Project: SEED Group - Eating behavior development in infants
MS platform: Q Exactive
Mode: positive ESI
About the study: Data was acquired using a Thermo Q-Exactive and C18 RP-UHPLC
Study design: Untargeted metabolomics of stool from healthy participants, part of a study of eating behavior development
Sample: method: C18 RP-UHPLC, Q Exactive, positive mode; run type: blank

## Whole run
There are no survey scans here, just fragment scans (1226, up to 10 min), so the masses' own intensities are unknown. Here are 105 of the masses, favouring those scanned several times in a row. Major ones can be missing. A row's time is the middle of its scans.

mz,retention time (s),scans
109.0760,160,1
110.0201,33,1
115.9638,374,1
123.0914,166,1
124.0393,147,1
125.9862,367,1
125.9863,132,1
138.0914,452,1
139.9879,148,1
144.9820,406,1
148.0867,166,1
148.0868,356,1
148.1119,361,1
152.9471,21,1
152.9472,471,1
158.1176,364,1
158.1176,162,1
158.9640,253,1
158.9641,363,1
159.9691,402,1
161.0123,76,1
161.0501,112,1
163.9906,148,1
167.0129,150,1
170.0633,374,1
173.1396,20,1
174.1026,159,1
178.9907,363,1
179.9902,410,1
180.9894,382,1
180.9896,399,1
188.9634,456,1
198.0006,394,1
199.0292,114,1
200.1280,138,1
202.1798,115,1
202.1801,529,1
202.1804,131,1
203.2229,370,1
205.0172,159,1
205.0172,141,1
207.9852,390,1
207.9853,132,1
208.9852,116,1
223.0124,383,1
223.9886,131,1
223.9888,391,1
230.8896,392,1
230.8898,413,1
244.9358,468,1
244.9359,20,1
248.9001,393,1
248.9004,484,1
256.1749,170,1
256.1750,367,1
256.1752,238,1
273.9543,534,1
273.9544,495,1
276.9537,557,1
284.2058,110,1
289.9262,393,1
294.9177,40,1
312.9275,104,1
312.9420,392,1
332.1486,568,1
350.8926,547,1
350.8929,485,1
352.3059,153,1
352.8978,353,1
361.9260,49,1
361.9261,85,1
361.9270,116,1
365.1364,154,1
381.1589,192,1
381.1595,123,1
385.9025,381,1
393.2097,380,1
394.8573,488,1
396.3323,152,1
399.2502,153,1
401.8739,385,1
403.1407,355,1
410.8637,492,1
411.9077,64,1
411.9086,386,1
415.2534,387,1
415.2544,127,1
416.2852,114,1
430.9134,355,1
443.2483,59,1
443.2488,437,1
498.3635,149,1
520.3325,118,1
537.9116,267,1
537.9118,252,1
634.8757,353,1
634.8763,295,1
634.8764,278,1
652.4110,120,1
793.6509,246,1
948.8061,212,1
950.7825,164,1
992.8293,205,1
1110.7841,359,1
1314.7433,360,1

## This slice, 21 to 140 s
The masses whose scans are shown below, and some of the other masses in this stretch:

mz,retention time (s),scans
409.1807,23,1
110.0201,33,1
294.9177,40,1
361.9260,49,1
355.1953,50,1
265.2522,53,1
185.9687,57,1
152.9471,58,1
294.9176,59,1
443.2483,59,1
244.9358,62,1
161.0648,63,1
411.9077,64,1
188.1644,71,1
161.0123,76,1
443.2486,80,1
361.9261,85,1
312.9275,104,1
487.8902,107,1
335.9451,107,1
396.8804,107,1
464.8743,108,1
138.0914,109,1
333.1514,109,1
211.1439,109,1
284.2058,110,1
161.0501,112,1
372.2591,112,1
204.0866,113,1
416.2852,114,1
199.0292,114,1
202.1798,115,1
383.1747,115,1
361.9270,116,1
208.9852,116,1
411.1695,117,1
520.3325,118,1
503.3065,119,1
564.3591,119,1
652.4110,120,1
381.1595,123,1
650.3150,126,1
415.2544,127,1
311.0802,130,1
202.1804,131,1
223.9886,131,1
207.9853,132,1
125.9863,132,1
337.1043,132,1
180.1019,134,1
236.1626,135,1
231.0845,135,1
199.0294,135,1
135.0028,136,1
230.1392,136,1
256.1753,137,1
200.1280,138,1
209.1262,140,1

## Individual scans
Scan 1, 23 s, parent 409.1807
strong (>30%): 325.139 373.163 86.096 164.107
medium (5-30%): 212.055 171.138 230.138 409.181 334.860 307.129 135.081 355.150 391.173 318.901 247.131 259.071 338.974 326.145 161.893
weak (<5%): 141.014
C16H29N2O10+; most likely C16H28N2O10 as [M+H]+. No structure assigned. Class: Carboxylic acids and derivatives.
Ranked candidates for C16H28N2O10 [M+H]+:
- N-(1-deoxyfructos-1-yl)-isoleucyl-aspartate, CCC(C)C(NCC1(O)OCC(O)C(O)C1O)C(=O)NC(CC(=O)O)C(=O)O, p=24%
- CC(C)CC(NCC(=O)C(O)C(O)C(O)CO)C(=O)NC(CC(=O)O)C(=O)O (in silico), p=4%
- other, p=72%
Peaks:
- 409.181 = C16H29N2O10+ precursor
- 355.150 = C16H23N2O7+
- 325.139 = C15H21N2O6+
- 307.129 = C15H19N2O5+
- 230.138 = C11H20NO4+
- 212.055 = C9H10NO5+
- 171.138 = C10H19O2+
- 164.107 = C10H14NO+
- 135.081 = C9H11O+
- 86.096 = C5H12N+

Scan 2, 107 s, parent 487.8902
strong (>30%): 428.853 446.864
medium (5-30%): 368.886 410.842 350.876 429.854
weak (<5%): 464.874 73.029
Likely inorganic or metal-containing ion.

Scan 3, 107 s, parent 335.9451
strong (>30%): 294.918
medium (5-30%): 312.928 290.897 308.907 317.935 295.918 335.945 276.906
Likely inorganic or metal-containing ion.

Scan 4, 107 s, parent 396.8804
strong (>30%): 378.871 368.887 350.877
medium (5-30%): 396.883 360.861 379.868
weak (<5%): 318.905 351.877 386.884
Likely inorganic or metal-containing ion.

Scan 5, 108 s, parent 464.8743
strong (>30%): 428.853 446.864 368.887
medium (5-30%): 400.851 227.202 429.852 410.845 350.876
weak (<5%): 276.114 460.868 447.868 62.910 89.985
Likely inorganic or metal-containing ion.

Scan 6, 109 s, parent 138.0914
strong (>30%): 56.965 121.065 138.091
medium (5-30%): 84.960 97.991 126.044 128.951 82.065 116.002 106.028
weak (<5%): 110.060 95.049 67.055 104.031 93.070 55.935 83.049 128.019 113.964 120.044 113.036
Composition C8H12NO+; not identified further. Much of the strong signal is not assigned to this ion.

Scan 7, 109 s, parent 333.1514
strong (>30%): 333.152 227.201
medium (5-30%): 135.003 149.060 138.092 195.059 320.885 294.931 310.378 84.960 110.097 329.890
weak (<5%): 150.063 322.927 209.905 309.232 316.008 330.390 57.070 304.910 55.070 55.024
Small ions: 110.097 C7H12N+, 57.070 C4H9+.

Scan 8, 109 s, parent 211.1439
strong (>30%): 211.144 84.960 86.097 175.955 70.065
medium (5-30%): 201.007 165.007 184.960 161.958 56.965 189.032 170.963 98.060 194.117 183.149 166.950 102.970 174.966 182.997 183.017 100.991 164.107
Tentative composition C11H19N2O2+. A better scan would help confirm this. Much of the strong signal is not assigned to this ion.

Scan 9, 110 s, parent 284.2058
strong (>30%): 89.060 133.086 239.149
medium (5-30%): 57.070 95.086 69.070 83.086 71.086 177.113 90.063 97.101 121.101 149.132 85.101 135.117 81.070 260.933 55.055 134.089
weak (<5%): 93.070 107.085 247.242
C12H30NO6+; most likely C12H26O6 as [M+NH4]+. No structure assigned.
Peaks:
- 239.149 = C10H23O6+
- 149.132 = C11H17+
- 135.117 = C10H15+
- 133.086 = C6H13O3+
- 121.101 = C9H13+
- 107.085 = C8H11+
- 97.101 = C7H13+
- 95.086 = C7H11+
- 93.070 = C7H9+
- 89.060 = C4H9O2+
- 85.101 = C6H13+
- 83.086 = C6H11+
- 81.070 = C6H9+
- 71.086 = C5H11+
- 69.070 = C5H9+
- 57.070 = C4H9+
- 55.055 = C4H7+

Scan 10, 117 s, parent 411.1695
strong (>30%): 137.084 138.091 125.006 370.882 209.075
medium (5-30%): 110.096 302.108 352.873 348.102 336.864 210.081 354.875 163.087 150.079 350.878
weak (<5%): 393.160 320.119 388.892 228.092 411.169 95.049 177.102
Small ions: 138.091 C8H12NO+, 110.096 C7H12N+. Candidate ion formulas, none certain: C18H27N4O5S+, score 0.17.

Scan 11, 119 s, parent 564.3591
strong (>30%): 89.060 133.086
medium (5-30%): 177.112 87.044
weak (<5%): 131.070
[M+NH4]+, C24H50O13, OCCOCCOCCOCCOCCOCCOCCOCCOCCOCCOCCOCCO, dodecaethylene glycol [level 2]. Belongs to Organooxygen compounds.
Peaks:
- 177.112 = C8H17O4+ (*CCOCCOCCOCCO)
- 133.086 = C6H13O3+ (*CCOCCOCCO)
- 131.070 = C6H11O3+
- 89.060 = C4H9O2+ (*CCOCCO)
- 87.044 = C4H7O2+

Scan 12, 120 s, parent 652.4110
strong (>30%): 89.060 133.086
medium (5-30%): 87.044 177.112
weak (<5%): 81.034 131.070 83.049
C28H58O15, [M+NH4]+: HO-PEG14-OH or an isomer (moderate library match). OCCOCCOCCOCCOCCOCCOCCOCCOCCOCCOCCOCCOCCOCCO.
Peaks:
- 177.112 = C8H17O4+
- 133.086 = C6H13O3+
- 131.070 = C6H11O3+
- 89.060 = C4H9O2+
- 87.044 = C4H7O2+

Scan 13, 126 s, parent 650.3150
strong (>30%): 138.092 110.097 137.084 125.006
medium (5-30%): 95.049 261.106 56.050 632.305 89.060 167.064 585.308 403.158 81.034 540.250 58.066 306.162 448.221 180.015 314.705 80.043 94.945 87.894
Tentative composition C27H46N5O13+. What was isolated is the M+2 isotope of that ion.

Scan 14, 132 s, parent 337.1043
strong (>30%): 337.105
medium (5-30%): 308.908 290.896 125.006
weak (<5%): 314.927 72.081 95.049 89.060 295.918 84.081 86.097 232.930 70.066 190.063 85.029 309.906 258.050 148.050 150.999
Small ions: 95.049 C6H7O+, 89.060 C4H9O2+, 86.097 C5H12N+, 85.029 C4H5O2+, 84.081 C5H10N+, 72.081 C4H10N+, 70.066 C4H8N+.

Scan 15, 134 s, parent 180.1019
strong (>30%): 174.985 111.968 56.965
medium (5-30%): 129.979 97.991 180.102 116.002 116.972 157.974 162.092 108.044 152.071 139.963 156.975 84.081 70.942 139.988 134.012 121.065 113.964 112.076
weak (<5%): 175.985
C10H14NO2+; most likely C10H13NO2 as [M+H]+. No structure assigned. Much of the strong signal is not assigned to this ion.

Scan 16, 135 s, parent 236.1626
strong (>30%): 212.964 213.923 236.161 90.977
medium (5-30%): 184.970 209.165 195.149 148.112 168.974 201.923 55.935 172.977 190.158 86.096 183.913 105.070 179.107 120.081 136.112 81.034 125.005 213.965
Neutral losses: CH2O2 to 190.158. Small ions: 148.112 C10H14N+, 136.112 C9H14N+, 86.096 C5H12N+.

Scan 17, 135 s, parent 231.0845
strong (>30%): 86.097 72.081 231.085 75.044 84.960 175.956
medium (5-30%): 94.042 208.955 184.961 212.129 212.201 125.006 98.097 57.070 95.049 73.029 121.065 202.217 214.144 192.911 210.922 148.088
Small ions: 121.065 C8H9O+, 95.049 C6H7O+, 75.044 C3H7O2+, 73.029 C3H5O2+, 72.081 C4H10N+, 57.070 C4H9+.

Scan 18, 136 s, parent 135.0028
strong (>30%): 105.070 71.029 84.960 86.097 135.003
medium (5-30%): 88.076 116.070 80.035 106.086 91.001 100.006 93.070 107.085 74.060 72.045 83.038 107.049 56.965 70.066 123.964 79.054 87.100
Unassigned.

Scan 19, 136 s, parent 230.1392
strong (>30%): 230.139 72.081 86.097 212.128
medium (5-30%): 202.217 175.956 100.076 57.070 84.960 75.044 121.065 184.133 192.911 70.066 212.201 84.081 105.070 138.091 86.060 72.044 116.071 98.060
Tentative composition C11H20NO4+. A better scan would help confirm this.
Peaks:
- 230.139 = C11H20NO4+ precursor
- 212.128 = C11H18NO3+
- 184.133 = C10H18NO2+
- 138.091 = C8H12NO+
- 121.065 = C8H9O+
- 116.071 = C5H10NO2+
- 105.070 = C8H9+
- 100.076 = C5H10NO+
- 98.060 = C5H8NO+
- 86.097 = C5H12N+
- 86.060 = C4H8NO+
- 84.081 = C5H10N+
- 75.044 = C3H7O2+
- 72.081 = C4H10N+
- 72.044 = C3H6NO+
- 70.066 = C4H8N+
- 57.070 = C4H9+

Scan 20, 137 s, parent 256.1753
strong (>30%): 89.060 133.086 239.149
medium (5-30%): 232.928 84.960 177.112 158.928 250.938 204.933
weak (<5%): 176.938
[M+NH4]+ of C10H22O6; probably pentaethylene glycol, OCCOCCOCCOCCOCCO or a near isomer. Class: Organooxygen compounds.
Ranked candidates for C10H22O6 [M+NH4]+:
- pentaethylene glycol, OCCOCCOCCOCCOCCO, p=41%
- other, p=59%
Peaks:
- 239.149 = C10H23O6+
- 177.112 = C8H17O4+
- 133.086 = C6H13O3+
- 89.060 = C4H9O2+

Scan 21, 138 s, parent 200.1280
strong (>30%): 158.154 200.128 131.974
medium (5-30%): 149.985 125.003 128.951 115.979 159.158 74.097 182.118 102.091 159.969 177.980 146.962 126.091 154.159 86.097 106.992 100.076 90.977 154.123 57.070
C10H18NO3+; most likely C10H17NO3 as [M+H]+. No structure assigned. Much of the strong signal is not assigned to this ion.

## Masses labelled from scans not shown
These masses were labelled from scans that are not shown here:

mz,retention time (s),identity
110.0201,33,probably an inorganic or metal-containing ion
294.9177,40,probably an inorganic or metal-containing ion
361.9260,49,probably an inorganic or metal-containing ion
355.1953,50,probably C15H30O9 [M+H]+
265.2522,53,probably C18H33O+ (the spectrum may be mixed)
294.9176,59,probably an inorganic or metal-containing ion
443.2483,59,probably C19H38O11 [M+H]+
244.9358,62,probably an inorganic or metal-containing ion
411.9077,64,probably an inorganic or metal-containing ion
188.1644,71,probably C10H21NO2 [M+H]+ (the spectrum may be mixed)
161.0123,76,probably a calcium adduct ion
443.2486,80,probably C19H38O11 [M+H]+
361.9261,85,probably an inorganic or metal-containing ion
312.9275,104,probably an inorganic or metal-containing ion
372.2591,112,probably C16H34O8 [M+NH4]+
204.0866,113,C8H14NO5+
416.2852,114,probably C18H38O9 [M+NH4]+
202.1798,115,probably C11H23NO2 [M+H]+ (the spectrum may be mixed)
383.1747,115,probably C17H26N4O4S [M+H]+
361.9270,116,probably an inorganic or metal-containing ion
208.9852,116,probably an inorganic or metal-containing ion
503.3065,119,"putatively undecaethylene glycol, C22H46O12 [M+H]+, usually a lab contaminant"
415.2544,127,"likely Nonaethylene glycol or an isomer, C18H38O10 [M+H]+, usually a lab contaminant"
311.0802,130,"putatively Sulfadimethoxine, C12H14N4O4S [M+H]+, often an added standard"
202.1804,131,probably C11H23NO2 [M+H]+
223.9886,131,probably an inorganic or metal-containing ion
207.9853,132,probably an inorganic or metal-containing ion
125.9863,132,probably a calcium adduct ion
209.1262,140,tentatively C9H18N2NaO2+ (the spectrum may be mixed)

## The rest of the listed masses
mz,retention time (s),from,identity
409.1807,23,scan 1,probably C16H28N2O10 [M+H]+
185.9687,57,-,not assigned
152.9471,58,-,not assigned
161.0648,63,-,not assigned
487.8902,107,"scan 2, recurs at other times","probably an inorganic or metal-containing ion (perhaps background, or a peak's tail)"
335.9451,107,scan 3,probably an inorganic or metal-containing ion
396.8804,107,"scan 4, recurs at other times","probably an inorganic or metal-containing ion (perhaps background, or a peak's tail)"
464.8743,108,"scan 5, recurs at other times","probably an inorganic or metal-containing ion (perhaps background, or a peak's tail)"
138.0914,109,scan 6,probably C8H12NO+ (the spectrum may be mixed)
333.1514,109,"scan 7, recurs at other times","not assigned (perhaps background, or a peak's tail)"
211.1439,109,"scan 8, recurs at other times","tentatively C11H19N2O2+ (the spectrum may be mixed) (perhaps background, or a peak's tail)"
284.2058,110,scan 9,probably C12H26O6 [M+NH4]+
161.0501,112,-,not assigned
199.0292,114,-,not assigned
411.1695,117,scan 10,not assigned
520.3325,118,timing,"probably [M+NH4]+ of the molecule that gives 503.3065 (putatively undecaethylene glycol), usually a lab contaminant"
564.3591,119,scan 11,"putatively dodecaethylene glycol, C24H50O13 [M+NH4]+, usually a lab contaminant"
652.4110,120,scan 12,"tentatively HO-PEG14-OH or an isomer, C28H58O15 [M+NH4]+, usually a lab contaminant"
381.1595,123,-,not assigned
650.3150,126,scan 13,perhaps an isotope peak of C27H46N5O13+
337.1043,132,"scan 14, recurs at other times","not assigned (perhaps background, or a peak's tail)"
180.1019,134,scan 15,probably C10H13NO2 [M+H]+ (the spectrum may be mixed)
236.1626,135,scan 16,not assigned
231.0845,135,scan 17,not assigned
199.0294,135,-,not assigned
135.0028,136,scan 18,not assigned
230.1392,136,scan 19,tentatively C11H20NO4+
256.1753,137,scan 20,"likely pentaethylene glycol or an isomer, C10H22O6 [M+NH4]+, usually a lab contaminant"
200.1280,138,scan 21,probably C10H17NO3 [M+H]+ (the spectrum may be mixed)

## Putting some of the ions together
- At 119 s, 2 masses probably come from one molecule, putatively undecaethylene glycol (C22H46O12), usually a lab contaminant: 503.3065 [M+H]+ and 520.3325 [M+NH4]+.